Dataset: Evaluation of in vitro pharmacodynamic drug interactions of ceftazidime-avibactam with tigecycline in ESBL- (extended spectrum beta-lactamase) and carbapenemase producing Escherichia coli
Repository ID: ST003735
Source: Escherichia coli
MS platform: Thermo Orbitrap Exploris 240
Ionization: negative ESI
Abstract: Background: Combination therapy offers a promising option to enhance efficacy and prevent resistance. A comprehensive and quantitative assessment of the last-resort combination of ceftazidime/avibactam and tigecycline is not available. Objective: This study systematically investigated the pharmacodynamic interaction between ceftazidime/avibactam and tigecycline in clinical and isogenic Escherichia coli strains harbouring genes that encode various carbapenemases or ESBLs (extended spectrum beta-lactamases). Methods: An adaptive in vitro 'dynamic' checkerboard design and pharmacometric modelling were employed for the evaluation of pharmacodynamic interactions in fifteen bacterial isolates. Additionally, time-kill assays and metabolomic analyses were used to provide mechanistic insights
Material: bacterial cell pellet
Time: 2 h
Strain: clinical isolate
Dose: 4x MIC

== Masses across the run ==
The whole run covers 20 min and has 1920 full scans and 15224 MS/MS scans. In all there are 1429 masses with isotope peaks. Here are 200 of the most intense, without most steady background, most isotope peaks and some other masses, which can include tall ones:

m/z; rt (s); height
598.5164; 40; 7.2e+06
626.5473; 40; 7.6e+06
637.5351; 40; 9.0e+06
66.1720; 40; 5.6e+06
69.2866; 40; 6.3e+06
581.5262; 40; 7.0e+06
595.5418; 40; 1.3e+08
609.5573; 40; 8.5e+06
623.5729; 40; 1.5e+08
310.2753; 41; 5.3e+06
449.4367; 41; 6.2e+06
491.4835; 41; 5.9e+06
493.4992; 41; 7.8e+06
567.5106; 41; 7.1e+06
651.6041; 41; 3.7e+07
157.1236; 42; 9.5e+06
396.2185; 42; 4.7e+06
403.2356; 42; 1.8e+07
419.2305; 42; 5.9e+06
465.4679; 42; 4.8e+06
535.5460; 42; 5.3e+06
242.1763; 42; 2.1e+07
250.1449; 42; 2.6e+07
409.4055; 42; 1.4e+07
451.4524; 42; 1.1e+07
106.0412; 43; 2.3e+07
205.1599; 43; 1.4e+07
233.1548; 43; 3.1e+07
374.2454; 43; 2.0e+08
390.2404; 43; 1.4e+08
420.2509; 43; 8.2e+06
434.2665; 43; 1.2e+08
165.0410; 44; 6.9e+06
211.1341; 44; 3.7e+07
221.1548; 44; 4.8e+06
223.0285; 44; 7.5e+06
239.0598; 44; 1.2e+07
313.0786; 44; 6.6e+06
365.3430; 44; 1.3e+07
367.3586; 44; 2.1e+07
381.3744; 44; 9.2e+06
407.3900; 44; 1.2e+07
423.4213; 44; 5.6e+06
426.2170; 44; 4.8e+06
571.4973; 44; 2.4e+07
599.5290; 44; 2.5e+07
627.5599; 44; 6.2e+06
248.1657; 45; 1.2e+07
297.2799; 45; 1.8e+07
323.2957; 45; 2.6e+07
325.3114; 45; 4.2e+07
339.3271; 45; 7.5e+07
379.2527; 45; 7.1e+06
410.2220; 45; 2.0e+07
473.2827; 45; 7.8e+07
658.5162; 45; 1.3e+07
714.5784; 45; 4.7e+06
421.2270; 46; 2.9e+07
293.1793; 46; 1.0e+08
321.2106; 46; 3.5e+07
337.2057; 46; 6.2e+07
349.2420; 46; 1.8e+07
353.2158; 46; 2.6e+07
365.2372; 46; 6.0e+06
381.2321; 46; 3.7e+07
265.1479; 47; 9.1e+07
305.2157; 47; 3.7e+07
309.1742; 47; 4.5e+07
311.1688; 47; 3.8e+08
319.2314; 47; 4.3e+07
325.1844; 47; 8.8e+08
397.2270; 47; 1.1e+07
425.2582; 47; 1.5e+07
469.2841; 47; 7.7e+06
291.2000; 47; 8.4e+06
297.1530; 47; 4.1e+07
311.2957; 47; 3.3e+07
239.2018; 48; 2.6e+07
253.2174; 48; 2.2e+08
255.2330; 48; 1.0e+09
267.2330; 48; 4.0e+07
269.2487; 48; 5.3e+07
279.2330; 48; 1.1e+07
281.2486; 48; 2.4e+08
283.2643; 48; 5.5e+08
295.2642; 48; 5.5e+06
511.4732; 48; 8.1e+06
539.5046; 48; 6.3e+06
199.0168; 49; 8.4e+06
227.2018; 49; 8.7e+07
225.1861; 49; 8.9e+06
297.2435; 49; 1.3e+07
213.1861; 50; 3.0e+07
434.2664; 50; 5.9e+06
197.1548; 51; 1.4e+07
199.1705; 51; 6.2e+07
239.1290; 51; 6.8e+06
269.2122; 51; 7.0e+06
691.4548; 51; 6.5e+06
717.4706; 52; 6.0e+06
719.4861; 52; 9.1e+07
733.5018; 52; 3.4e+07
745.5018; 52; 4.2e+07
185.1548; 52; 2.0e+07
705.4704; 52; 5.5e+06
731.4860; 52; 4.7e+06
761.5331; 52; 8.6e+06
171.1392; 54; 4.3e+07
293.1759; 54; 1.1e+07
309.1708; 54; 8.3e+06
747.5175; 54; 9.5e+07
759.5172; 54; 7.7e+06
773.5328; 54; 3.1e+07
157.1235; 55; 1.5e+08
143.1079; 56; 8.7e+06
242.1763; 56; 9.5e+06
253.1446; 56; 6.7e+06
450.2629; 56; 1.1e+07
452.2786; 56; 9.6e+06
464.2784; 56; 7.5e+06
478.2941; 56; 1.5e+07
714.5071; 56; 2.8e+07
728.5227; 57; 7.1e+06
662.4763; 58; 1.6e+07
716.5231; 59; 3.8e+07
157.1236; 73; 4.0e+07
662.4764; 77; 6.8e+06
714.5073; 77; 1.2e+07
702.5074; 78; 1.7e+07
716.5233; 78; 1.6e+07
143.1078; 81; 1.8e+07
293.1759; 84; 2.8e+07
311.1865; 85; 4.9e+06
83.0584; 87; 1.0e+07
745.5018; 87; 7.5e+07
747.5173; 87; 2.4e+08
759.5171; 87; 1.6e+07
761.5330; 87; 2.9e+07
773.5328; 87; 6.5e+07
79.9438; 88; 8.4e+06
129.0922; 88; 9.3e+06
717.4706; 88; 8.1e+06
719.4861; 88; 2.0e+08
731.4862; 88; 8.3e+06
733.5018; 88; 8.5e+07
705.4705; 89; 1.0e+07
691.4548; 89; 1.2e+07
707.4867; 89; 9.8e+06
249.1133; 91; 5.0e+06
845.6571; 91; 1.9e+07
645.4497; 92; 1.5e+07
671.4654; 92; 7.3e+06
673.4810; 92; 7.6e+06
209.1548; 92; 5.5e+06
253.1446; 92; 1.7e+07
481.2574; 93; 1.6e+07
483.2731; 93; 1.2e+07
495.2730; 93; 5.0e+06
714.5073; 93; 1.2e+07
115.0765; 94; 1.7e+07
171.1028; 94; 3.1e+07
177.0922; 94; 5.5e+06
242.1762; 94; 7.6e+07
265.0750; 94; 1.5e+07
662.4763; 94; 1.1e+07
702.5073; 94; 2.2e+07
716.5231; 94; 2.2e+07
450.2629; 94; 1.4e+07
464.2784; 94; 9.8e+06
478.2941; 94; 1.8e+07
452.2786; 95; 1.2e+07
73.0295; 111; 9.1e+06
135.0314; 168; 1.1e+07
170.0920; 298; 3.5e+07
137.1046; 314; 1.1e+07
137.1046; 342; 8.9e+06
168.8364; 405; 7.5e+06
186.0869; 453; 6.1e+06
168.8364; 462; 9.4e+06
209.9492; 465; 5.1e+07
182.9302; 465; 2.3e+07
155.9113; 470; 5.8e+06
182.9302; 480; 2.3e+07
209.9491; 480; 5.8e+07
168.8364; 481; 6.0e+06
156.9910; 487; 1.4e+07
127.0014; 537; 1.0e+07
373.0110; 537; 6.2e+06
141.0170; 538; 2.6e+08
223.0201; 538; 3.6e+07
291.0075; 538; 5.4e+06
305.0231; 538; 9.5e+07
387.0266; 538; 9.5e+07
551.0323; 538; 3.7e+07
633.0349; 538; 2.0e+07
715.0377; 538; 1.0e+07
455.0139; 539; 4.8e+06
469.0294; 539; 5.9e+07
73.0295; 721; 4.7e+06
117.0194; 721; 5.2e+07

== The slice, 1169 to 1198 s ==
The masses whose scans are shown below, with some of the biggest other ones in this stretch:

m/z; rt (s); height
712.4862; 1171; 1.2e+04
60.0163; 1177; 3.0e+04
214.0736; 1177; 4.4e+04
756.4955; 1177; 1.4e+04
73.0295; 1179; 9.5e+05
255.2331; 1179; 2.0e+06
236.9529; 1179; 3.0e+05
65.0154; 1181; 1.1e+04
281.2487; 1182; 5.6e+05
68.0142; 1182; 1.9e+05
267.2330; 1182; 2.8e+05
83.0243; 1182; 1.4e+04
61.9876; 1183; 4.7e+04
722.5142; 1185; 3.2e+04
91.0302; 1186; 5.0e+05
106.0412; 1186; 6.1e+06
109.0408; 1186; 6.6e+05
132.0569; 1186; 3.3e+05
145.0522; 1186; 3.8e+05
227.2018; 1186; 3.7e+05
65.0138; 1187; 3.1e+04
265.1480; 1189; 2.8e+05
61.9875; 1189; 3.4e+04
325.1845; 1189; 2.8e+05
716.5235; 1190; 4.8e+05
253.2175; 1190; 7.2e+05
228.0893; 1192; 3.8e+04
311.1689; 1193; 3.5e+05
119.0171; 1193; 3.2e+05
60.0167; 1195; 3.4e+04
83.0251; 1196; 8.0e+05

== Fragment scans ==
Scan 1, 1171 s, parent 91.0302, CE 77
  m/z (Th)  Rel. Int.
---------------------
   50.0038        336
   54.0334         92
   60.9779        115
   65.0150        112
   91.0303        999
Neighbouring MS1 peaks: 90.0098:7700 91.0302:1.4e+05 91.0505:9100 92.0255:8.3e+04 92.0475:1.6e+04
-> C5H3N2-; most likely C5H4N2 as [M-H]-. No structure assigned. Estimated probability 0.91.
Structure candidates for C5H4N2 [M-H]-, most likely first: Pyrrole-2-carbonitrile, N#Cc1ccc[nH]1: 0.11 | 1H-pyrrole-3-carbonitrile, N#Cc1cc[nH]c1: 0.08 | 3H-pyrrole-2-carbonitrile, N#CC1=NC=CC1: 0.05 | none of these: 0.76
Annotated peaks: m/z 50.0038 C3N- (C2H3N lost) | m/z 65.0150 C3HN2- (C2H2 lost) | m/z 91.0303 C5H3N2- precursor

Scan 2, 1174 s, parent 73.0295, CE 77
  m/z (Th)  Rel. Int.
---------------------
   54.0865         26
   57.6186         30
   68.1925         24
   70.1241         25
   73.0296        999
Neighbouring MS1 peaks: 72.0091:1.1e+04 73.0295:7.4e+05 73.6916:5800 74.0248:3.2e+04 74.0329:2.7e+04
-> Composition C3H5O2-; not identified further. This scan alone may not settle the call.

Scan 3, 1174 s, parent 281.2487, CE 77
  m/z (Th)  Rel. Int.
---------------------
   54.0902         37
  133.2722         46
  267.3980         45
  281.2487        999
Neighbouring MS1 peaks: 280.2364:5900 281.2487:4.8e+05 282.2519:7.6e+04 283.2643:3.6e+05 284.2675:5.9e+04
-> Composition C18H33O2-; not identified further. This scan alone may not settle the call.

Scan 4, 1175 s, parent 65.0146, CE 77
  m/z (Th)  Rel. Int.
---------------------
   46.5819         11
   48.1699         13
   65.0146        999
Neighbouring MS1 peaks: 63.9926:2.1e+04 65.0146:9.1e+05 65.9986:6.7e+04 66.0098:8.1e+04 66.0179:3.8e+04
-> Composition C3HN2-; not identified further. This scan alone may not settle the call.

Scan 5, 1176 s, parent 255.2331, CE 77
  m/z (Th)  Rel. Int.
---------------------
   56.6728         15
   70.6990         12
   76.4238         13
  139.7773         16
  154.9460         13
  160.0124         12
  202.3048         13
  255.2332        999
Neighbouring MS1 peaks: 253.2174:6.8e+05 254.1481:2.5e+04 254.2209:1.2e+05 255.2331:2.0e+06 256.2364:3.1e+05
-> Composition C16H31O2-; not identified further. This scan alone may not settle the call.

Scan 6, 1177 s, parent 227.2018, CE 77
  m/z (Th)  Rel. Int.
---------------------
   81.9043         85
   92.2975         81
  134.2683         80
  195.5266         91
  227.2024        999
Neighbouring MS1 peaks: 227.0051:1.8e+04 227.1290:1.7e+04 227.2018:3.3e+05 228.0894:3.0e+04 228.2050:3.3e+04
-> Composition C14H27O2-; not identified further. This scan alone may not settle the call.

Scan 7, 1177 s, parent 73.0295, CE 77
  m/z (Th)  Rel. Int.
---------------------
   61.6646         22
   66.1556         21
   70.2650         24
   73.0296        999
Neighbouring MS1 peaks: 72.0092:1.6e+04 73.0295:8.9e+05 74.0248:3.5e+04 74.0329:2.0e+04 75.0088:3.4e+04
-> Composition C3H5O2-; not identified further. This scan alone may not settle the call.

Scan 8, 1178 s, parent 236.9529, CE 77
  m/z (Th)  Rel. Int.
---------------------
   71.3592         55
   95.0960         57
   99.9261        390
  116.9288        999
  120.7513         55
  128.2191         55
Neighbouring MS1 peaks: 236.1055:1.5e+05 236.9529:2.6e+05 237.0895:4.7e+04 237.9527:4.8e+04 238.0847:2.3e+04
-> Likely inorganic or metal-containing ion. This scan alone may not settle the call. Estimated probability 0.78.

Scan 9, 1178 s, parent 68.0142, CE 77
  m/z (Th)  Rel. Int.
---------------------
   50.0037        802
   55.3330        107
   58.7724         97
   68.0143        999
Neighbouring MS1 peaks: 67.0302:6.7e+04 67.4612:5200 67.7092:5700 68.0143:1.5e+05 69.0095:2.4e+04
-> C3H2NO-; most likely C3H3NO as [M-H]-. No structure assigned. This scan alone may not settle the call. Estimated probability 0.84.
Annotated peaks: m/z 50.0037 C3N- (H2O lost) | m/z 68.0143 C3H2NO- precursor

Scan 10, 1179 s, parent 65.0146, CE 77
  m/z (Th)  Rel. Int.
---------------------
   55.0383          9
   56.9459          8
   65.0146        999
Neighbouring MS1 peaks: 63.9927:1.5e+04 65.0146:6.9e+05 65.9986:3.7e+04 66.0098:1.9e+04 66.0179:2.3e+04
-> Composition C3HN2-; not identified further. This scan alone may not settle the call.

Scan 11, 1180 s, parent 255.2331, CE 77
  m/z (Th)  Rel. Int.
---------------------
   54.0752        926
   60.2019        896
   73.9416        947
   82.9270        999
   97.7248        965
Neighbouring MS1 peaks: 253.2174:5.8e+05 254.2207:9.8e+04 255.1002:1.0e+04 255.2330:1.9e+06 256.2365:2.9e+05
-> Composition C16H31O2-; not identified further. Much of the strong signal is not assigned to this ion.

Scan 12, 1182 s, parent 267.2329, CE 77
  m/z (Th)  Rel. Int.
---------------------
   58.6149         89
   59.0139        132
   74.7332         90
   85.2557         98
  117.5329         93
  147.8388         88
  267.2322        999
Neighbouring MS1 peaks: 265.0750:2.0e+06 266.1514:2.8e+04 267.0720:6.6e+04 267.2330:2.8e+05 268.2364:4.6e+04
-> Ion formula probably C17H31O2-. This scan alone may not settle the call.

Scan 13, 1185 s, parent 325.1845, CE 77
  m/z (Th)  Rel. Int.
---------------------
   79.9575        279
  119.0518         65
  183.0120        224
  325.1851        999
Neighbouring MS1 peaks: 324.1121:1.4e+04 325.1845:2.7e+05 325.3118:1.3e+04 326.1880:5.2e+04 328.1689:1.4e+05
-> C18H29O3S-; most likely C18H30O3S as [M-H]-. No structure assigned. Estimated probability 0.99. Class: Benzene and substituted derivatives.
Structure candidates for C18H30O3S [M-H]-, most likely first: 4-dodecan-3-ylbenzenesulfonic acid, CCCCCCCCCC(CC)c1ccc(S(=O)(=O)O)cc1: 0.14 | 2-dodecan-3-ylbenzenesulfonic acid, CCCCCCCCCC(CC)c1ccccc1S(=O)(=O)O: 0.05 | 4-dodecan-2-ylbenzenesulfonic acid, CCCCCCCCCCC(C)c1ccc(S(=O)(=O)O)cc1: 0.05 | none of these: 0.76
Annotated peaks: m/z 183.0120 C8H7O3S- | m/z 325.1851 C18H29O3S- precursor

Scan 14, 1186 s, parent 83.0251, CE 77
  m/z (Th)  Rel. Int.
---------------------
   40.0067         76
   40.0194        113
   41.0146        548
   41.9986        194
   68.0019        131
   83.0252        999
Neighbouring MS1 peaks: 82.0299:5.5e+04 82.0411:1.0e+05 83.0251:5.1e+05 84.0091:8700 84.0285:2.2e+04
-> Composition C3H3N2O-; not identified further. Estimated probability 1.00.
Annotated peaks: m/z 40.0194 C2H2N- (HNCO lost) | m/z 41.9986 CNO- (C2H3N lost) | m/z 68.0019 C2N2O-• | m/z 83.0252 C3H3N2O- precursor

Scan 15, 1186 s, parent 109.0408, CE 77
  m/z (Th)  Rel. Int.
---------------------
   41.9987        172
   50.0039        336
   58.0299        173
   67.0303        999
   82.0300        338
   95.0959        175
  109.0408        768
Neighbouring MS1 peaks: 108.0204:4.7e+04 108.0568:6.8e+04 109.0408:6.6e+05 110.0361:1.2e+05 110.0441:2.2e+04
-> C5H5N2O-; most likely C5H6N2O as [M-H]-. No structure assigned. Estimated probability 0.98.
Structure candidates for C5H6N2O [M-H]-, most likely first: N-[(Z)-2-cyanoethenyl]acetamide, CC(=O)NC=CC#N: 0.31 | N-(1-cyanoethenyl)acetamide, C=C(C#N)NC(C)=O: 0.12 | 1-Acetylimidazole, CC(=O)n1ccnc1: 0.04 | none of these: 0.53
Annotated peaks: m/z 41.9987 CNO- (C4H5N lost) | m/z 50.0039 C3N- (C2H5NO lost) | m/z 67.0303 C3H3N2- (C2H2O lost) | m/z 82.0300 C4H4NO- (HCN lost) | m/z 109.0408 C5H5N2O- precursor

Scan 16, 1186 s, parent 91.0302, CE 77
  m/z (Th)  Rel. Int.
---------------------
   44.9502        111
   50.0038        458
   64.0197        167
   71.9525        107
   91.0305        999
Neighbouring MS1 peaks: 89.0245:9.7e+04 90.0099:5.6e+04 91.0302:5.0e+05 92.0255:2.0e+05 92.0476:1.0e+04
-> C5H3N2-; most likely C5H4N2 as [M-H]-. No structure assigned. Estimated probability 0.96.
Structure candidates for C5H4N2 [M-H]-, most likely first: Pyrrole-2-carbonitrile, N#Cc1ccc[nH]1: 0.26 | 1H-pyrrole-3-carbonitrile, N#Cc1cc[nH]c1: 0.09 | 5-azabicyclo[2.1.0]pent-1-ene-2-carbonitrile, N#CC1=C2NC2C1: 0.03 | none of these: 0.62
Annotated peaks: m/z 50.0038 C3N- (C2H3N lost) | m/z 64.0197 C4H2N- (HCN lost) | m/z 91.0305 C5H3N2- precursor

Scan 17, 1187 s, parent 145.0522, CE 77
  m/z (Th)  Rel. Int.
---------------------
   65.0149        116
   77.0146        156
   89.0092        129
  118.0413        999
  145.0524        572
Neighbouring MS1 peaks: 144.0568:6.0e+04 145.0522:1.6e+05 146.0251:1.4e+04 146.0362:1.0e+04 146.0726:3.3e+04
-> C7H5N4-; most likely C7H6N4 as [M-H]-. No structure assigned. Estimated probability 0.98.
Annotated peaks: m/z 65.0149 C3HN2- (C4H4N2 lost) | m/z 77.0146 C4HN2- (C3H4N2 lost) | m/z 118.0413 C6H4N3- (HCN lost) | m/z 145.0524 C7H5N4- precursor

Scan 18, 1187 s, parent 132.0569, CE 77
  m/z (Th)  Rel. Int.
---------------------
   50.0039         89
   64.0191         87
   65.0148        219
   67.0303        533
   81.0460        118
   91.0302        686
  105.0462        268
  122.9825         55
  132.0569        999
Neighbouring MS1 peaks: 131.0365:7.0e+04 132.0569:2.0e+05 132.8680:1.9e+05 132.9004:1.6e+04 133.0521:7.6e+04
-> C7H6N3-; most likely C7H7N3 as [M-H]-. No structure assigned. Estimated probability 0.99.
Structure candidates for C7H7N3 [M-H]-, most likely first: imidazo[1,2-a]pyridin-5-amine, Nc1cccc2nccn12: 0.09 | 1-(1H-pyrrol-2-yl)imidazole, c1c[nH]c(-n2ccnc2)c1: 0.08 | 1-(1H-pyrrol-3-yl)imidazole, c1cn(-c2cc[nH]c2)cn1: 0.03 | none of these: 0.80
Annotated peaks: m/z 50.0039 C3N- (C4H6N2 lost) | m/z 64.0191 C4H2N- (C3H4N2 lost) | m/z 65.0148 C3HN2- (C4H5N lost) | m/z 67.0303 C3H3N2- (C4H3N lost) | m/z 91.0302 C5H3N2- (C2H3N lost) | m/z 105.0462 C6H5N2- (HCN lost) | m/z 132.0569 C7H6N3- precursor

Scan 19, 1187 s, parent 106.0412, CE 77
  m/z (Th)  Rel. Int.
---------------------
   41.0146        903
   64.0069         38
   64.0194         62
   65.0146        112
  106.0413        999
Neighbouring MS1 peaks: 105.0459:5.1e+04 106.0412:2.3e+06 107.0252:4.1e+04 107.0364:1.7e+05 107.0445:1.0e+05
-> Composition C5H4N3-; not identified further. Estimated probability 1.00.
Annotated peaks: m/z 64.0194 C4H2N- (CH2N2 lost) | m/z 65.0146 C3HN2- (C2H3N lost) | m/z 106.0413 C5H4N3- precursor

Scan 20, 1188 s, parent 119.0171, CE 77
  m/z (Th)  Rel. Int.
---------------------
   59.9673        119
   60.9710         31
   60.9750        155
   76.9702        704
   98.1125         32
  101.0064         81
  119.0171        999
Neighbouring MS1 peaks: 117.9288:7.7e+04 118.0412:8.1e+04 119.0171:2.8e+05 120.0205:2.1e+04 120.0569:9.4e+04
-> Ion formula probably C4H7O2S-. Estimated probability 0.51.
Annotated peaks: m/z 60.9750 CHOS- (C3H6O lost) | m/z 76.9702 CHO2S- (C3H6 lost) | m/z 101.0064 C4H5OS- (H2O lost) | m/z 119.0171 C4H7O2S- precursor

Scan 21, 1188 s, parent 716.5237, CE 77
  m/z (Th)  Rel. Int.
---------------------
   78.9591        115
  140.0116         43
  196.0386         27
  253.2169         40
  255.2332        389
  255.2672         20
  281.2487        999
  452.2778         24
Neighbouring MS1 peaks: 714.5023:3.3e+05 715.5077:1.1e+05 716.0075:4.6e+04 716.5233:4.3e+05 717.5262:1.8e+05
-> [M-H]- of PE 16:0_18:1, C39H76NO8P (rule-based lipid annotation). Double-bond positions are not determined.
Annotated peaks: m/z 78.9591 O3P- | m/z 140.0116 C2H7NO4P- | m/z 253.2169 C16H29O2- | m/z 255.2332 C16H31O2- | m/z 281.2487 C18H33O2-

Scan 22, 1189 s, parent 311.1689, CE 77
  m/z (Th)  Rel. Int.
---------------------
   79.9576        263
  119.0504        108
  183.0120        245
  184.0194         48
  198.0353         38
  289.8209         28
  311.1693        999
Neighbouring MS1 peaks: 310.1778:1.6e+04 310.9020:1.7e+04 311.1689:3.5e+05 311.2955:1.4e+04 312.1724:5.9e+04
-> C17H27O3S-; most likely C17H28O3S as [M-H]-. No structure assigned. Estimated probability 0.99. Class: Benzene and substituted derivatives.
Structure candidates for C17H28O3S [M-H]-, most likely first: 4-undecan-3-ylbenzenesulfonic acid, CCCCCCCCC(CC)c1ccc(S(=O)(=O)O)cc1: 0.14 | 4-undecan-2-ylbenzenesulfonic acid, CCCCCCCCCC(C)c1ccc(S(=O)(=O)O)cc1: 0.08 | none of these: 0.78
Annotated peaks: m/z 119.0504 C8H7O- | m/z 183.0120 C8H7O3S- | m/z 184.0194 C8H8O3S-• | m/z 198.0353 C9H10O3S-• | m/z 311.1693 C17H27O3S- precursor

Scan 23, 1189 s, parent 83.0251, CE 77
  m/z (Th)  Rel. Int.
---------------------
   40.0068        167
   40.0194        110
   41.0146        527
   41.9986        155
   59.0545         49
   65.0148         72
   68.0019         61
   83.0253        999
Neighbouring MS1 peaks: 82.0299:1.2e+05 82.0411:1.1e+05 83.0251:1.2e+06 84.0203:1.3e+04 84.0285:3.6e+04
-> Composition C3H3N2O-; not identified further. Estimated probability 1.00.
Annotated peaks: m/z 40.0194 C2H2N- (HNCO lost) | m/z 41.9986 CNO- (C2H3N lost) | m/z 65.0148 C3HN2- (H2O lost) | m/z 68.0019 C2N2O-• | m/z 83.0253 C3H3N2O- precursor

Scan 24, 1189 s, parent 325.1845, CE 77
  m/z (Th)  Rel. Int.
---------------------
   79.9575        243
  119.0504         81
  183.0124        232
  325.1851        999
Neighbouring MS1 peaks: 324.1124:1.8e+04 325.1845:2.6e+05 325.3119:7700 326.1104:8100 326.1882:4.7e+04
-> C18H29O3S-; most likely C18H30O3S as [M-H]-. No structure assigned. Estimated probability 0.99. Class: Benzene and substituted derivatives.
Structure candidates for C18H30O3S [M-H]-, most likely first: 4-dodecan-3-ylbenzenesulfonic acid, CCCCCCCCCC(CC)c1ccc(S(=O)(=O)O)cc1: 0.14 | 2-dodecan-3-ylbenzenesulfonic acid, CCCCCCCCCC(CC)c1ccccc1S(=O)(=O)O: 0.05 | 4-dodecan-2-ylbenzenesulfonic acid, CCCCCCCCCCC(C)c1ccc(S(=O)(=O)O)cc1: 0.05 | none of these: 0.76
Annotated peaks: m/z 119.0504 C8H7O- | m/z 183.0124 C8H7O3S- | m/z 325.1851 C18H29O3S- precursor

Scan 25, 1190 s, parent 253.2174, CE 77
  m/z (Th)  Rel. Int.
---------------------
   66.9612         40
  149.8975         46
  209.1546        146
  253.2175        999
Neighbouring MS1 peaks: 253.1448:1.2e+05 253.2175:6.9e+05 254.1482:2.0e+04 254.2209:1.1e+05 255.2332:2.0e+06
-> Composition C16H29O2-; not identified further. Possibly formed in the source. Estimated probability 1.00.
Annotated peaks: m/z 209.1546 C13H21O2- (C3H8 lost) | m/z 253.2175 C16H29O2- precursor

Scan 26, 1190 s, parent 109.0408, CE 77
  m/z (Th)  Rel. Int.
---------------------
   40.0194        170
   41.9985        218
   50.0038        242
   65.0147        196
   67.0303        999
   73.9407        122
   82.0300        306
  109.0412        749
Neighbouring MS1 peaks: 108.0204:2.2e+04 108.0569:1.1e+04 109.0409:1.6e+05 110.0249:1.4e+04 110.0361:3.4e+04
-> C5H5N2O-; most likely C5H6N2O as [M-H]-. No structure assigned. Estimated probability 0.99.
Structure candidates for C5H6N2O [M-H]-, most likely first: N-[(Z)-2-cyanoethenyl]acetamide, CC(=O)NC=CC#N: 0.30 | N-(1-cyanoethenyl)acetamide, C=C(C#N)NC(C)=O: 0.08 | none of these: 0.62
Annotated peaks: m/z 40.0194 C2H2N- (C3H3NO lost) | m/z 41.9985 CNO- (C4H5N lost) | m/z 50.0038 C3N- (C2H5NO lost) | m/z 65.0147 C3HN2- (C2H4O lost) | m/z 67.0303 C3H3N2- (C2H2O lost) | m/z 82.0300 C4H4NO- (HCN lost) | m/z 109.0412 C5H5N2O- precursor

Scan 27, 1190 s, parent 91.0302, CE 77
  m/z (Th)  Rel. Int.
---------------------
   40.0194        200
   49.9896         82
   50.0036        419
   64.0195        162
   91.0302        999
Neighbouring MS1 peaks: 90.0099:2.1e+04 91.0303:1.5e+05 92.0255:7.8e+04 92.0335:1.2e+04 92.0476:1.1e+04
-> Composition C5H3N2-; not identified further. Estimated probability 1.00.
Annotated peaks: m/z 50.0036 C3N- (C2H3N lost) | m/z 64.0195 C4H2N- (HCN lost) | m/z 91.0302 C5H3N2- precursor

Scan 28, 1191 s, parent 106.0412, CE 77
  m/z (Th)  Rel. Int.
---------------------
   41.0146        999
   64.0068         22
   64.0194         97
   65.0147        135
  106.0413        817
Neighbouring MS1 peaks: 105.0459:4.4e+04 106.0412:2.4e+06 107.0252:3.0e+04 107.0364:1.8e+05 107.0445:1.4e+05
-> Composition C5H4N3-; not identified further. Estimated probability 1.00.
Annotated peaks: m/z 64.0194 C4H2N- (CH2N2 lost) | m/z 65.0147 C3HN2- (C2H3N lost) | m/z 106.0413 C5H4N3- precursor

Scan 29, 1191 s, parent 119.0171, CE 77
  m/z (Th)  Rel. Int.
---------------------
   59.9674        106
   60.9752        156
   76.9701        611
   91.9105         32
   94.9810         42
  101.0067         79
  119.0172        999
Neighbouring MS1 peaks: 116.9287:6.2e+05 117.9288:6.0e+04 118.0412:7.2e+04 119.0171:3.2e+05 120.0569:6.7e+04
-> Ion formula probably C4H7O2S-. Estimated probability 0.51.
Annotated peaks: m/z 60.9752 CHOS- (C3H6O lost) | m/z 76.9701 CHO2S- (C3H6 lost) | m/z 101.0067 C4H5OS- (H2O lost) | m/z 119.0172 C4H7O2S- precursor

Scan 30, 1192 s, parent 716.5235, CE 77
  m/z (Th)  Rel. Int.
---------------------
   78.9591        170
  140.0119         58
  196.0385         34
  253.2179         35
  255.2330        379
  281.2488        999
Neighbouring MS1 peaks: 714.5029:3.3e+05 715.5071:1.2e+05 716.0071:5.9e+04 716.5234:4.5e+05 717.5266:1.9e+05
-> Fragments are those of a phosphatidylethanolamine. Mass fits PE 16:0_18:1, C39H76NO8P, as [M-H]-. Chain lengths come from the fragments; sn-positions and double-bond positions are open.
Annotated peaks: m/z 78.9591 O3P- | m/z 140.0119 C2H7NO4P- | m/z 255.2330 C16H31O2- | m/z 281.2488 C18H33O2-

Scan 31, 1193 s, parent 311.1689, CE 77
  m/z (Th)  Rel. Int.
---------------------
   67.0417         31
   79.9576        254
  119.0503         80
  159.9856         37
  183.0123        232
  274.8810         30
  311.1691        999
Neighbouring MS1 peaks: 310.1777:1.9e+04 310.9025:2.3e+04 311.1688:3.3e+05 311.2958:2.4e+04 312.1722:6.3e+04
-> C17H27O3S-; most likely C17H28O3S as [M-H]-. No structure assigned. Estimated probability 0.98.
Structure candidates for C17H28O3S [M-H]-, most likely first: 4-undecan-3-ylbenzenesulfonic acid, CCCCCCCCC(CC)c1ccc(S(=O)(=O)O)cc1: 0.14 | 4-undecan-2-ylbenzenesulfonic acid, CCCCCCCCCC(C)c1ccc(S(=O)(=O)O)cc1: 0.08 | none of these: 0.78
Annotated peaks: m/z 119.0503 C8H7O- | m/z 183.0123 C8H7O3S- | m/z 311.1691 C17H27O3S- precursor

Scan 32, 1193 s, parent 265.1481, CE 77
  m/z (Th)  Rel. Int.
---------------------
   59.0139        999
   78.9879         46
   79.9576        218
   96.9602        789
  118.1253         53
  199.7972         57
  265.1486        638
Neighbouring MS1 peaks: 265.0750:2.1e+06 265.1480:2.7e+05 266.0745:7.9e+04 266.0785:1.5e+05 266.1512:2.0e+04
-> C12H25O4S-; most likely C12H26O4S as [M-H]-. No structure assigned. Estimated probability 0.92. Class: Organic sulfuric acids and derivatives.
Structure candidates for C12H26O4S [M-H]-, most likely first: Dodecyl sulfate, CCCCCCCCCCCCOS(=O)(=O)O: 0.26 | none of these: 0.74
Annotated peaks: m/z 59.0139 C2H3O2- | m/z 96.9602 HO4S- | m/z 265.1486 C12H25O4S- precursor

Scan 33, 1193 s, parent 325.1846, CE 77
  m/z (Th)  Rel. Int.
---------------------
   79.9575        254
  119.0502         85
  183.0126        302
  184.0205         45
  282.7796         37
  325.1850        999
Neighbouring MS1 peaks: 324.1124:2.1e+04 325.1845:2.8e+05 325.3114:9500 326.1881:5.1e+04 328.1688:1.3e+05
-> C18H29O3S-; most likely C18H30O3S as [M-H]-. No structure assigned. Estimated probability 0.99. Class: Benzene and substituted derivatives.
Structure candidates for C18H30O3S [M-H]-, most likely first: 4-dodecan-3-ylbenzenesulfonic acid, CCCCCCCCCC(CC)c1ccc(S(=O)(=O)O)cc1: 0.14 | 2-dodecan-3-ylbenzenesulfonic acid, CCCCCCCCCC(CC)c1ccccc1S(=O)(=O)O: 0.05 | 4-dodecan-2-ylbenzenesulfonic acid, CCCCCCCCCCC(C)c1ccc(S(=O)(=O)O)cc1: 0.05 | none of these: 0.76
Annotated peaks: m/z 119.0502 C8H7O- | m/z 183.0126 C8H7O3S- | m/z 184.0205 C8H8O3S-• | m/z 325.1850 C18H29O3S- precursor

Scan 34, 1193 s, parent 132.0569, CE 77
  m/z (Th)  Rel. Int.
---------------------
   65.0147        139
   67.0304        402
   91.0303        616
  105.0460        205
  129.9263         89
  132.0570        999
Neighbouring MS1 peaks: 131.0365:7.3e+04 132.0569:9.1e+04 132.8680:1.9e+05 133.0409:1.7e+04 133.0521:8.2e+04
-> C7H6N3-; most likely C7H7N3 as [M-H]-. No structure assigned. Estimated probability 0.97.
Structure candidates for C7H7N3 [M-H]-, most likely first: imidazo[1,2-a]pyridin-5-amine, Nc1cccc2nccn12: 0.09 | 1-(1H-pyrrol-2-yl)imidazole, c1c[nH]c(-n2ccnc2)c1: 0.08 | 1-(1H-pyrrol-3-yl)imidazole, c1cn(-c2cc[nH]c2)cn1: 0.03 | none of these: 0.80
Annotated peaks: m/z 65.0147 C3HN2- (C4H5N lost) | m/z 67.0304 C3H3N2- (C4H3N lost) | m/z 91.0303 C5H3N2- (C2H3N lost) | m/z 105.0460 C6H5N2- (HCN lost) | m/z 132.0570 C7H6N3- precursor

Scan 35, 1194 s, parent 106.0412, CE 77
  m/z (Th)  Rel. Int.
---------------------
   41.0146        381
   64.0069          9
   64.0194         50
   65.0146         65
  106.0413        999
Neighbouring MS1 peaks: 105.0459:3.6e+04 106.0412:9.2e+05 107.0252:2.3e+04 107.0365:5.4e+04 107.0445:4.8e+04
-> C5H4N3-; most likely C5H5N3 as [M-H]-. No structure assigned. Estimated probability 0.90.
Structure candidates for C5H5N3 [M-H]-, most likely first: 5-ethynyl-1H-imidazol-2-amine, C#Cc1cnc(N)[nH]1: 0.10 | CC(CC#N)=NC#N (in silico): 0.04 | none of these: 0.86
Annotated peaks: m/z 64.0194 C4H2N- (CH2N2 lost) | m/z 65.0146 C3HN2- (C2H3N lost) | m/z 106.0413 C5H4N3- precursor

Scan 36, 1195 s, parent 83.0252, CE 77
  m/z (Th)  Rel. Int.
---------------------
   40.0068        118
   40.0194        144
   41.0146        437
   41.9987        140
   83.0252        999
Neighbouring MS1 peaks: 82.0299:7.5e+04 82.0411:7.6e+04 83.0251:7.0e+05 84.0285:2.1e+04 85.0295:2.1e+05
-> Composition C3H3N2O-; not identified further. Estimated probability 1.00.
Annotated peaks: m/z 40.0194 C2H2N- (HNCO lost) | m/z 41.9987 CNO- (C2H3N lost) | m/z 83.0252 C3H3N2O- precursor

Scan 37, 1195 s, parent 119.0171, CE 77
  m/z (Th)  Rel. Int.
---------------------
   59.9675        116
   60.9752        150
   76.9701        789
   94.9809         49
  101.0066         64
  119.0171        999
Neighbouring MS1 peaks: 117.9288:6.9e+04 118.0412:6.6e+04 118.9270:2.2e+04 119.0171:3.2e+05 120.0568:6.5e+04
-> Ion formula probably C4H7O2S-. Estimated probability 0.51.
Annotated peaks: m/z 60.9752 CHOS- (C3H6O lost) | m/z 76.9701 CHO2S- (C3H6 lost) | m/z 101.0066 C4H5OS- (H2O lost) | m/z 119.0171 C4H7O2S- precursor

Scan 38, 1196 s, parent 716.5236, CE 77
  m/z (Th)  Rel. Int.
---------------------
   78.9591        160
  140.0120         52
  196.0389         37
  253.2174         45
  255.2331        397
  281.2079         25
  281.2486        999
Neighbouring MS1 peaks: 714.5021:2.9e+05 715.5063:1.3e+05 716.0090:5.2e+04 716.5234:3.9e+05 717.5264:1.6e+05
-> Level 3: PE 16:0_18:1 | C39H76NO8P | [M-H]-.
Annotated peaks: m/z 78.9591 O3P- | m/z 140.0120 C2H7NO4P- | m/z 253.2174 C16H29O2- | m/z 255.2331 C16H31O2- | m/z 281.2486 C18H33O2-

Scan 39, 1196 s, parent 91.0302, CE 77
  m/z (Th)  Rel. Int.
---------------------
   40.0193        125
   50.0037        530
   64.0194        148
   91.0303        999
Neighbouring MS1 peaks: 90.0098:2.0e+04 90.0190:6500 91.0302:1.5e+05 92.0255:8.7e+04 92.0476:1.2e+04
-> Composition C5H3N2-; not identified further. Estimated probability 1.00.
Annotated peaks: m/z 50.0037 C3N- (C2H3N lost) | m/z 64.0194 C4H2N- (HCN lost) | m/z 91.0303 C5H3N2- precursor

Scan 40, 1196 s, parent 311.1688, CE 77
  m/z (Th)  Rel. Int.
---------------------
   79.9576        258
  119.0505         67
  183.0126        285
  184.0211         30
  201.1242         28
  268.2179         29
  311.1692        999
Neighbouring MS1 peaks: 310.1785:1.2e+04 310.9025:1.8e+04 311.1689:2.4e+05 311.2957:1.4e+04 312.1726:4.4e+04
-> C17H27O3S-; most likely C17H28O3S as [M-H]-. No structure assigned. Estimated probability 0.98.
Structure candidates for C17H28O3S [M-H]-, most likely first: 4-undecan-3-ylbenzenesulfonic acid, CCCCCCCCC(CC)c1ccc(S(=O)(=O)O)cc1: 0.14 | 4-undecan-2-ylbenzenesulfonic acid, CCCCCCCCCC(C)c1ccc(S(=O)(=O)O)cc1: 0.08 | none of these: 0.78
Annotated peaks: m/z 119.0505 C8H7O- | m/z 183.0126 C8H7O3S- | m/z 311.1692 C17H27O3S- precursor

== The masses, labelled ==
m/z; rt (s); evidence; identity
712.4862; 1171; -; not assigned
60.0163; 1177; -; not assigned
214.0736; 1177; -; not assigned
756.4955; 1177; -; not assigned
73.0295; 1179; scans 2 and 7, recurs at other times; probably C3H5O2- (perhaps background, or a peak's tail)
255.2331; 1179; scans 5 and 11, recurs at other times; probably C16H31O2- (perhaps background, or a peak's tail)
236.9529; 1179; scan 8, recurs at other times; probably an inorganic or metal-containing ion (perhaps background, or a peak's tail)
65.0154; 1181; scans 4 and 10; probably C3HN2-
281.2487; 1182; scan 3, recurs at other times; probably C18H33O2- (perhaps background, or a peak's tail)
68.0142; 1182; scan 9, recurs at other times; probably C3H3NO [M-H]- (perhaps background, or a peak's tail)
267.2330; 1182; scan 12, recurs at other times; tentatively C17H31O2- (perhaps background, or a peak's tail)
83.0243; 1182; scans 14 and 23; C3H3N2O-
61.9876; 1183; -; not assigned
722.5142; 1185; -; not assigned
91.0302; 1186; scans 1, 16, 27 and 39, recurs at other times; probably C5H4N2 [M-H]- (perhaps background, or a peak's tail)
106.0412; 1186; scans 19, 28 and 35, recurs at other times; probably C5H5N3 [M-H]- (perhaps background, or a peak's tail)
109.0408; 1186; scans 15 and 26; probably C5H6N2O [M-H]-
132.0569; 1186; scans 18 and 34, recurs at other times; probably C7H7N3 [M-H]- (perhaps background, or a peak's tail)
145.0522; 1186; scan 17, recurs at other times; probably C7H6N4 [M-H]- (perhaps background, or a peak's tail)
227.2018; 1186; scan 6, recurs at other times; probably C14H27O2- (perhaps background, or a peak's tail)
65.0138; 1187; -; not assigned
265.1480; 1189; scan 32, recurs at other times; probably C12H26O4S [M-H]- (perhaps background, or a peak's tail)
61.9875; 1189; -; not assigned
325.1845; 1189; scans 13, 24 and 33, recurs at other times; probably C18H30O3S [M-H]- (perhaps background, or a peak's tail)
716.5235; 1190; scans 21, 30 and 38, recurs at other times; PE 16:0_18:1, C39H76NO8P [M-H]- (perhaps background, or a peak's tail)
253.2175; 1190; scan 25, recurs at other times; C16H29O2- (perhaps background, or a peak's tail)
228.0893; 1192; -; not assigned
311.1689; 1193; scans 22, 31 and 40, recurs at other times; probably C17H28O3S [M-H]- (perhaps background, or a peak's tail)
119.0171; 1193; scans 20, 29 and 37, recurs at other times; tentatively C4H7O2S- (perhaps background, or a peak's tail)
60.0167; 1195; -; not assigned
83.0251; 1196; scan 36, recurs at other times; C3H3N2O- (perhaps background, or a peak's tail)